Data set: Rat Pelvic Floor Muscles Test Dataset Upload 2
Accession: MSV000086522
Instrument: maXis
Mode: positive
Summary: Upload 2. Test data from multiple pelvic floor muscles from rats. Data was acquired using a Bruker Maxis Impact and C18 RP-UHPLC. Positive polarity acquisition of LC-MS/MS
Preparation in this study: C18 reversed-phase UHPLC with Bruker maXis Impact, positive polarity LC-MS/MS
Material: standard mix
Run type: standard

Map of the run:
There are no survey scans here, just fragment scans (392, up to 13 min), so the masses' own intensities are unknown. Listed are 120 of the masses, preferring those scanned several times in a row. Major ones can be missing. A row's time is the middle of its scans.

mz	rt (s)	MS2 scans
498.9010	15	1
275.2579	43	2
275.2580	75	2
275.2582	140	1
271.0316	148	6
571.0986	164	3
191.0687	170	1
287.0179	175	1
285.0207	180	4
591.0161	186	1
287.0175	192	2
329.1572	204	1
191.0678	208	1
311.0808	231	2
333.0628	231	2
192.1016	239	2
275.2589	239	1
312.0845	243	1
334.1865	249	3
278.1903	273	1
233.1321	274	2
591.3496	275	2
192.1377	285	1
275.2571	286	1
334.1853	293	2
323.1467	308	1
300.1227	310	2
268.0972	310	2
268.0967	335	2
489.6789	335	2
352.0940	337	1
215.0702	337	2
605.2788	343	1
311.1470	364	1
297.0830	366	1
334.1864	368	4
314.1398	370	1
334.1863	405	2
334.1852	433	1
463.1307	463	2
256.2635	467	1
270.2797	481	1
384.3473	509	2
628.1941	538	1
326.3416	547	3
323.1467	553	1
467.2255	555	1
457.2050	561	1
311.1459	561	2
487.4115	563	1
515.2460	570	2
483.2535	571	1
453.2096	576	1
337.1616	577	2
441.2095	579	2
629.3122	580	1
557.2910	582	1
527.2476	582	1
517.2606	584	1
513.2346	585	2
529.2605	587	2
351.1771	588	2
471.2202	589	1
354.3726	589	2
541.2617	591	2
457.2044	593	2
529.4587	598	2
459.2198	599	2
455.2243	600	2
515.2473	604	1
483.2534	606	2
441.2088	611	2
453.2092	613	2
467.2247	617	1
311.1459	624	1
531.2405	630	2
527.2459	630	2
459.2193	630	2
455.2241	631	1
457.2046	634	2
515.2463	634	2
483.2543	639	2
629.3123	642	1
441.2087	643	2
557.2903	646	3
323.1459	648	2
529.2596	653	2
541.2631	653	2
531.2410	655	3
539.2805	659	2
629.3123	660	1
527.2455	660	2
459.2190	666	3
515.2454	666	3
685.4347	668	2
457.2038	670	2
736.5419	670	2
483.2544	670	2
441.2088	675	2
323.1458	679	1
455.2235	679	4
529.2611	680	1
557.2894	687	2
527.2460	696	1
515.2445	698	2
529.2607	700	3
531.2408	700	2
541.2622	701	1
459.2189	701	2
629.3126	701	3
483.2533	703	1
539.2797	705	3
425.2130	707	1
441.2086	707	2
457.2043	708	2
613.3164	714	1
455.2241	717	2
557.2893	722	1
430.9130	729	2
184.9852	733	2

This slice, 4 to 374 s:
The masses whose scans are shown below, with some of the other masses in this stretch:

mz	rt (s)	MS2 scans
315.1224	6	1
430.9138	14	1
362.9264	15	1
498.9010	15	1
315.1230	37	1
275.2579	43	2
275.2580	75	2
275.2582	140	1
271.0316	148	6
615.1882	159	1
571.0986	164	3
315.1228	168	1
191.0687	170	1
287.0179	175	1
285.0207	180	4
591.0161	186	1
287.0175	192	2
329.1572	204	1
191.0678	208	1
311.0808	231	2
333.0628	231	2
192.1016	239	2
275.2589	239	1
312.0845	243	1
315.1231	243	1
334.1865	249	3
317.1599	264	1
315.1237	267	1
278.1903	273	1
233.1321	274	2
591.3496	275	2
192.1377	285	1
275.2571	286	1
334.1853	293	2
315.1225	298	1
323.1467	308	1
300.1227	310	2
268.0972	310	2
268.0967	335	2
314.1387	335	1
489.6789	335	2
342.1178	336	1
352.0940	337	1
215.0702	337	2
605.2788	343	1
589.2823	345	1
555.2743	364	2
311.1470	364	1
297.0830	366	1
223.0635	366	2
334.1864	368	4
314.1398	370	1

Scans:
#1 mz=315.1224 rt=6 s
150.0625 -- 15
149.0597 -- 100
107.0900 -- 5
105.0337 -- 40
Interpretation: [M+H]+ of C18H18O5; probably Diethylene glycol dibenzoate, O=C(OCCOCCOC(=O)c1ccccc1)c1ccccc1 or a near isomer. Confidence 0.89.
Structure candidates for C18H18O5 [M+H]+, most likely first: Diethylene glycol dibenzoate, O=C(OCCOCCOC(=O)c1ccccc1)c1ccccc1 0.42; none of these 0.58
Peak assignments: m/z 149.0597 C9H9O2+ (loss of C9H10O3); m/z 105.0337 C7H5O+

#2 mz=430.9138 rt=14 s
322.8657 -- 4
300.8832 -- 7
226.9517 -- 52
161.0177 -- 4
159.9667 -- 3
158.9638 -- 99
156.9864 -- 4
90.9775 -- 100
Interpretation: Reads as salt cluster ion. Confidence 0.84.

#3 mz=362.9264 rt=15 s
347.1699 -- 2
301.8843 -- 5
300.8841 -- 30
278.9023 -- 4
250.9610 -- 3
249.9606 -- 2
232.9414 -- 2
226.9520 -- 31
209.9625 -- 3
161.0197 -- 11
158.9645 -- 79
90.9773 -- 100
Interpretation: Reads as salt cluster ion. Confidence 0.80.

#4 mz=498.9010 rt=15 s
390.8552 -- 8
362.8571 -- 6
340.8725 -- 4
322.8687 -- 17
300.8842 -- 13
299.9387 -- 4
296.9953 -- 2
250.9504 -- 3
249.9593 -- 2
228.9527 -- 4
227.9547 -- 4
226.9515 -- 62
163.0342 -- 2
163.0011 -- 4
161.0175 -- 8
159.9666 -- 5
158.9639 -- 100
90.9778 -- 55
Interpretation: Reads as salt cluster ion. Confidence 0.96.

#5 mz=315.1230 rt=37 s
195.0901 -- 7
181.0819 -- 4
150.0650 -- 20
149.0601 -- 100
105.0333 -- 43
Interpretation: [M+H]+ of C18H18O5; probably Diethylene glycol dibenzoate, O=C(OCCOCCOC(=O)c1ccccc1)c1ccccc1 or a near isomer. Confidence 0.89.
Structure candidates for C18H18O5 [M+H]+, most likely first: Diethylene glycol dibenzoate, O=C(OCCOCCOC(=O)c1ccccc1)c1ccccc1 0.42; none of these 0.58
Peak assignments: m/z 149.0601 C9H9O2+ (loss of C9H10O3); m/z 105.0333 C7H5O+

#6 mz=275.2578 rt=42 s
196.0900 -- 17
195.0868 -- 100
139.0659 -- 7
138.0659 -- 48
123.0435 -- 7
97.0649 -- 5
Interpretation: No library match. No formula scored well.

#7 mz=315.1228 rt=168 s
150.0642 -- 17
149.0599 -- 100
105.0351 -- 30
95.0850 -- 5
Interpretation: [M+H]+ of C18H18O5; probably Diethylene glycol dibenzoate, O=C(OCCOCCOC(=O)c1ccccc1)c1ccccc1 or a near isomer. Confidence 0.89.
Structure candidates for C18H18O5 [M+H]+, most likely first: Diethylene glycol dibenzoate, O=C(OCCOCCOC(=O)c1ccccc1)c1ccccc1 0.42; none of these 0.58
Peak assignments: m/z 149.0599 C9H9O2+ (loss of C9H10O3); m/z 95.0850 C7H11+

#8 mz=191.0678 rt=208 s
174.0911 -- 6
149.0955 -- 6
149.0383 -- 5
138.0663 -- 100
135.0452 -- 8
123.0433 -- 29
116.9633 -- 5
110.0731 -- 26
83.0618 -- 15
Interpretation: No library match. No formula scored well. Fragments with one fitting formula: 138.0663 C6H8N3O+.

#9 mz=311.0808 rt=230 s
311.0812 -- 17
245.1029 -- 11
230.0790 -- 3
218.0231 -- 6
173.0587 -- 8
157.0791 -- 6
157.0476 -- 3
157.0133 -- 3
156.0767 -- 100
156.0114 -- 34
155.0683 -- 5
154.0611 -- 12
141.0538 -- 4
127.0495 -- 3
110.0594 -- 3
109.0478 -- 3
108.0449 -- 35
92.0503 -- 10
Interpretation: Likely Sulfadimethoxine, COc1cc(NS(=O)(=O)c2ccc(N)cc2)nc(OC)n1 (C12H14N4O4S, [M+H]+). Confidence 0.79. Likely class: Benzene and substituted derivatives.
Structure candidates for C12H14N4O4S [M+H]+, most likely first: Sulfadimethoxine, COc1cc(NS(=O)(=O)c2ccc(N)cc2)nc(OC)n1 0.79; sulphamoprine, COc1cc(OC)nc(NS(=O)(=O)c2ccc(N)cc2)n1 0.09; Sulfadoxine, COc1ncnc(NS(=O)(=O)c2ccc(N)cc2)c1OC 0.05; none of these 0.07
Peak assignments: m/z 311.0812 precursor; m/z 245.1029 C12H13N4O2+ (loss of H2O2S); m/z 218.0231 C6H8N3O4S+ (piece *S(=O)(=O)Nc1cc(OC)nc(OC)n1); m/z 156.0767 C6H10N3O2+ (piece *Nc1cc(OC)nc(OC)n1); m/z 156.0114 C6H6NO2S+ (piece *S(=O)(=O)c1ccc(N)cc1); m/z 154.0611 C6H8N3O2+ (piece *Nc1cc(OC)nc(OC)n1); m/z 108.0449 C6H6NO+; m/z 92.0503 C6H6N+ (piece *c1ccc(N)cc1)

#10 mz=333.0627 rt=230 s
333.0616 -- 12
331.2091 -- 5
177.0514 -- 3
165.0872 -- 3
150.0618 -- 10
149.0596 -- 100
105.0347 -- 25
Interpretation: Comes out with scan 9, and the two masses fit one molecule, C12H14N4O4S, as [M+H]+ there and [M+Na]+ here. Likely Sulfadimethoxine, COc1cc(NS(=O)(=O)c2ccc(N)cc2)nc(OC)n1 (C12H14N4O4S, [M+Na]+). Confidence 0.74. Likely class: Benzene and substituted derivatives. This ion alone may not settle the call.
Peak assignments: m/z 333.0616 precursor; m/z 149.0596 C9H9O2+ (loss of C3H5N4NaO2S)

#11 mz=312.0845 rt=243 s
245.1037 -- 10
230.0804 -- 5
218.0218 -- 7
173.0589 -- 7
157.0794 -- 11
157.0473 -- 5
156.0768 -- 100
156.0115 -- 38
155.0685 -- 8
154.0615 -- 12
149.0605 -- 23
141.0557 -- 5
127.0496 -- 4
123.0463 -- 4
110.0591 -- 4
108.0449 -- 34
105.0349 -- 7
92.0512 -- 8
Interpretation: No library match. No formula scored well. Fragments with one fitting formula: 156.0768 C6H10N3O2+, 154.0615 C6H8N3O2+, 108.0449 C6H6NO+.

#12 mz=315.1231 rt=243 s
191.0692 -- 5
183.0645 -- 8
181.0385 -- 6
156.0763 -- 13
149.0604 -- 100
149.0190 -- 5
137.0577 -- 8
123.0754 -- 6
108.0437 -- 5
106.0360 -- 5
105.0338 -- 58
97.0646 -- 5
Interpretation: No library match. No formula scored well.

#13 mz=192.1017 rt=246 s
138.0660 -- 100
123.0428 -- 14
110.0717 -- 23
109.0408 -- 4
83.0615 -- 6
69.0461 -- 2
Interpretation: Tentative composition C11H14NO2+. The call may need more than this one scan.

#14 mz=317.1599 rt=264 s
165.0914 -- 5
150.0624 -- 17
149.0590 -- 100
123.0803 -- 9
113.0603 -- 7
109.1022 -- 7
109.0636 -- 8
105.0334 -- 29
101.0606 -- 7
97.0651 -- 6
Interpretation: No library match. No formula scored well. Fragments with one fitting formula: 123.0803 C8H11O+, 97.0651 C6H9O+.

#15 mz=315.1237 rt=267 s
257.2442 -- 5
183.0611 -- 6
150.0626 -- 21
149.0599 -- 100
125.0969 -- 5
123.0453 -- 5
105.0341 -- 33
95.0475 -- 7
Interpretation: [M+H]+ of C18H18O5; probably Diethylene glycol dibenzoate, O=C(OCCOCCOC(=O)c1ccccc1)c1ccccc1 or a near isomer. Confidence 0.88.
Structure candidates for C18H18O5 [M+H]+, most likely first: Diethylene glycol dibenzoate, O=C(OCCOCCOC(=O)c1ccccc1)c1ccccc1 0.42; none of these 0.58
Peak assignments: m/z 149.0599 C9H9O2+ (loss of C9H10O3); m/z 125.0969 C8H13O+ (loss of C10H6O4); m/z 105.0341 C7H5O+

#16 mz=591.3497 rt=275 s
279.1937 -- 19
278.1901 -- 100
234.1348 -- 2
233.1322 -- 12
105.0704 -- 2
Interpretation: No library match. No formula scored well.

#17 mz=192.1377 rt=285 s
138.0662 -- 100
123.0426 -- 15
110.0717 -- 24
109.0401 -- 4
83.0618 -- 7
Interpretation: Tentative composition C12H18NO+. Some main peaks are unassigned, so the spectrum may be mixed.

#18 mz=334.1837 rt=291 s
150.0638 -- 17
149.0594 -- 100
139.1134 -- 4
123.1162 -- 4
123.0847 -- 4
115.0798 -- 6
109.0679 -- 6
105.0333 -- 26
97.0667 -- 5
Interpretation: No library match. Tentative formulas, best first: C19H28NO2S+ 0.56. Top candidate: [M+H]+ of C19H27NO2S. Assuming C19H28NO2S+: fragment formulas: 149.0594 C9H9O2+, 123.1162 C9H15+, 105.0333 C7H5O+.

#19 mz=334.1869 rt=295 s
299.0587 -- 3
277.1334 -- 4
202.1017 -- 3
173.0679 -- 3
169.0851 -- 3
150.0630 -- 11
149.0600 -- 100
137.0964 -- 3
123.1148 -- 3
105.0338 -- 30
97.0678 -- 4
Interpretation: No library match. No formula scored well.

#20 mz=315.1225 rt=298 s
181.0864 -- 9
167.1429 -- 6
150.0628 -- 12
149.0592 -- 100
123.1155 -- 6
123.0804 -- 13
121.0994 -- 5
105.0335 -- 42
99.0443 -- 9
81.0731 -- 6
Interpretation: [M+H]+ of C18H18O5; probably Diethylene glycol dibenzoate, O=C(OCCOCCOC(=O)c1ccccc1)c1ccccc1 or a near isomer. Confidence 0.86.
Structure candidates for C18H18O5 [M+H]+, most likely first: Diethylene glycol dibenzoate, O=C(OCCOCCOC(=O)c1ccccc1)c1ccccc1 0.41; none of these 0.59
Peak assignments: m/z 149.0592 C9H9O2+ (loss of C9H10O3); m/z 123.0804 C8H11O+ (loss of C10H8O4); m/z 105.0335 C7H5O+; m/z 99.0443 C5H7O2+

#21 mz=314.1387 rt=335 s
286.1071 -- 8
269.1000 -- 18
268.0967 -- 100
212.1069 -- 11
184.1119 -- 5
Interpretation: Likely Coumarin 314, CCOC(=O)c1cc2cc3c4c(c2oc1=O)CCCN4CCC3 (C18H19NO4, [M+H]+). Confidence 0.89.
Structure candidates for C18H19NO4 [M+H]+, most likely first: Coumarin 314, CCOC(=O)c1cc2cc3c4c(c2oc1=O)CCCN4CCC3 0.89; none of these 0.11
Peak assignments: m/z 286.1071 C16H16NO4+ (loss of C2H4); m/z 268.0967 C16H14NO3+ (loss of C2H6O); m/z 212.1069 C14H14NO+ (loss of C4H6O3); m/z 184.1119 C13H14N+ (loss of C5H6O4)

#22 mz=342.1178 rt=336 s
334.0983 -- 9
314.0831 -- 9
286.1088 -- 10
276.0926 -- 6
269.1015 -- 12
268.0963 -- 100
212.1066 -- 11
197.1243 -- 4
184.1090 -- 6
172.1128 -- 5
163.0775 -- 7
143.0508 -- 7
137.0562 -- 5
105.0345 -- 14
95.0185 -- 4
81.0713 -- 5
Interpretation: Tentative composition C15H20NO8+. The call may need more than this one scan.

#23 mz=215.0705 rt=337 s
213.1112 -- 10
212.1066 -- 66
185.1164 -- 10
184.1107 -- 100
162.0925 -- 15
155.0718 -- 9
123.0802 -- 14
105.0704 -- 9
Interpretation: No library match. No formula scored well. Fragments with one fitting formula: 105.0704 C8H9+.

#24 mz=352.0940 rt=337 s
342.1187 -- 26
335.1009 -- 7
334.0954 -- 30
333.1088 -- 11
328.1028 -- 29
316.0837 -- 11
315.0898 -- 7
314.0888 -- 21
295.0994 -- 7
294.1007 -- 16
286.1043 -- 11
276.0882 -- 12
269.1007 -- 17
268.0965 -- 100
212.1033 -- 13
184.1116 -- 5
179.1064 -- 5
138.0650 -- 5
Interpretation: Appears at about the same time as scan 21, and together they fit one molecule, C18H19NO4, as [M+H]+ there and [M+K]+ here. Likely Coumarin 314, CCOC(=O)c1cc2cc3c4c(c2oc1=O)CCCN4CCC3 (C18H19NO4, [M+K]+).

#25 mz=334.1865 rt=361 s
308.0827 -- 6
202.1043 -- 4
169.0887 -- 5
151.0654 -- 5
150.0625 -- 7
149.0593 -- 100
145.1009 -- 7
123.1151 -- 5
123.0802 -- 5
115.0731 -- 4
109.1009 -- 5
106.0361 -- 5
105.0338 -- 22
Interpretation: Reads as siloxane background ion. A better scan would help confirm this. Confidence 0.93.

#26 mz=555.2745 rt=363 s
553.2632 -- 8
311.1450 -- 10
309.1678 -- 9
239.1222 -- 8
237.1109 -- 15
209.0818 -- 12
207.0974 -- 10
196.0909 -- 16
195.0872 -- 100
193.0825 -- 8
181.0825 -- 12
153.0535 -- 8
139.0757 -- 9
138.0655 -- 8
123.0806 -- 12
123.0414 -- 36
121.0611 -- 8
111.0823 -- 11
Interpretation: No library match. No formula scored well. Fragments with one fitting formula: 139.0757 C8H11O2+, 123.0806 C8H11O+.

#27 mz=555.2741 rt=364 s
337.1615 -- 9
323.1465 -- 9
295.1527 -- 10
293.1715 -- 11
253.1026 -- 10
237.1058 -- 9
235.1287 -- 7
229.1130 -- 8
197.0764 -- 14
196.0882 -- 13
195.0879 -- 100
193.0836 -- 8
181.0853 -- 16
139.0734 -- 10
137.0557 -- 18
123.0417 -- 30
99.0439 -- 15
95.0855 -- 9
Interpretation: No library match. No formula scored well. Fragments with one fitting formula: 99.0439 C5H7O2+, 95.0855 C7H11+.

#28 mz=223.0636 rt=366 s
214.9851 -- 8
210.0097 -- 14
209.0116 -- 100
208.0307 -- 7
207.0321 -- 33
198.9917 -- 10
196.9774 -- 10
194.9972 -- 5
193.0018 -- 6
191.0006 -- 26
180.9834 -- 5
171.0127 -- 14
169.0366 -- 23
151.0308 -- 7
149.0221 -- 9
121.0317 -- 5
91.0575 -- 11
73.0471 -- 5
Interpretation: Reads as metal adduct ion. Confidence 0.67.

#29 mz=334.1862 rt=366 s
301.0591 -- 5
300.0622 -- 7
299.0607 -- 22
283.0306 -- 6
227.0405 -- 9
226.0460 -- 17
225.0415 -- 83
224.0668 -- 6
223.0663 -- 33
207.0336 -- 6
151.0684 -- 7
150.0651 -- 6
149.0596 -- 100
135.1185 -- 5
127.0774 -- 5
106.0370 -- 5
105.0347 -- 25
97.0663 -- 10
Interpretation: Reads as siloxane background ion. Confidence 0.95.

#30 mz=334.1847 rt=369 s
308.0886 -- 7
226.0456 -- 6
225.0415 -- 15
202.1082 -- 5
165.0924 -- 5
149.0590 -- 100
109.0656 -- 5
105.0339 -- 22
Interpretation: Reads as siloxane background ion. A better scan would help confirm this. Confidence 0.93.

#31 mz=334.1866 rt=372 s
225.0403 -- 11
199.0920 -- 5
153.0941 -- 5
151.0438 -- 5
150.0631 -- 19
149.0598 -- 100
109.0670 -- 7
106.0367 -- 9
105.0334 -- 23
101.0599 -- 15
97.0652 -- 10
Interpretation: Reads as siloxane background ion. A better scan would help confirm this. Confidence 0.93.

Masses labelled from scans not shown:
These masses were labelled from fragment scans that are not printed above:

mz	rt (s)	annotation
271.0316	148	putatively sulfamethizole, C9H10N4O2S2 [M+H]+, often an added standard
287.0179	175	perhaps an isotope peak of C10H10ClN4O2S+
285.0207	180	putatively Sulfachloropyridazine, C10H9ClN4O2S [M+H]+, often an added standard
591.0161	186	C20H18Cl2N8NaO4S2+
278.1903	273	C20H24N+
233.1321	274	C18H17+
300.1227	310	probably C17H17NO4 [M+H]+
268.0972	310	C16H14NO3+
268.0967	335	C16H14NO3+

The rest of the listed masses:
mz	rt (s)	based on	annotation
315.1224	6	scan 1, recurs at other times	likely Diethylene glycol dibenzoate or an isomer, C18H18O5 [M+H]+, usually a lab contaminant (perhaps background, or a peak's tail)
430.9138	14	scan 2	probably a salt cluster ion
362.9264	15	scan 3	probably a salt cluster ion
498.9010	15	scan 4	probably a salt cluster ion
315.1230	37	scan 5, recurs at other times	likely Diethylene glycol dibenzoate or an isomer, C18H18O5 [M+H]+, usually a lab contaminant (perhaps background, or a peak's tail)
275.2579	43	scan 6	unknown
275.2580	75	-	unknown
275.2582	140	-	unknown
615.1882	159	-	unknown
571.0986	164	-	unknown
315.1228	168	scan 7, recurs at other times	likely Diethylene glycol dibenzoate or an isomer, C18H18O5 [M+H]+, usually a lab contaminant (perhaps background, or a peak's tail)
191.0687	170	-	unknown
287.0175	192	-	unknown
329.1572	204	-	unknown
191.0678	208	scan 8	unknown
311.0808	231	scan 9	likely Sulfadimethoxine, C12H14N4O4S [M+H]+, often an added standard
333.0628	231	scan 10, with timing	probably [M+Na]+ of the molecule that gives 311.0808 (likely Sulfadimethoxine), often an added standard
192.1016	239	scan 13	tentatively C11H14NO2+
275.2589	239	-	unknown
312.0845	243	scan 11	unknown
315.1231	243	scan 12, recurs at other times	unknown (perhaps background, or a peak's tail)
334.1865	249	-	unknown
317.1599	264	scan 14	unknown
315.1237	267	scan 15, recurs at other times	likely Diethylene glycol dibenzoate or an isomer, C18H18O5 [M+H]+, usually a lab contaminant (perhaps background, or a peak's tail)
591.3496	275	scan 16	unknown
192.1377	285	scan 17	tentatively C12H18NO+ (the spectrum may be mixed)
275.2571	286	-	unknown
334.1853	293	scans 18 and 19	unknown
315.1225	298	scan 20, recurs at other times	likely Diethylene glycol dibenzoate or an isomer, C18H18O5 [M+H]+, usually a lab contaminant (perhaps background, or a peak's tail)
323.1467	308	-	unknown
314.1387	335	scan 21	likely Coumarin 314, C18H19NO4 [M+H]+, usually a lab contaminant
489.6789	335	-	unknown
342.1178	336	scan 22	tentatively C15H20NO8+
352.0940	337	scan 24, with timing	probably [M+K]+ of the molecule that gives 314.1387 (likely Coumarin 314), usually a lab contaminant
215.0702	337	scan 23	unknown
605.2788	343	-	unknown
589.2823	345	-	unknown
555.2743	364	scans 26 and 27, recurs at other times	unknown (perhaps background, or a peak's tail)
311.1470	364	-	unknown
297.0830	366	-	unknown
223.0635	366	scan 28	probably a metal adduct ion
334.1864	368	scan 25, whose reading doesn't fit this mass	unknown
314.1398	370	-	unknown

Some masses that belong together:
- At 231 s, 2 masses probably come from one molecule, likely Sulfadimethoxine (C12H14N4O4S), often an added standard: 311.0808 [M+H]+ and 333.0628 [M+Na]+.
- At 335 s, 2 masses probably come from one molecule, likely Coumarin 314 (C18H19NO4), usually a lab contaminant: 314.1387 [M+H]+ and 352.0940 [M+K]+.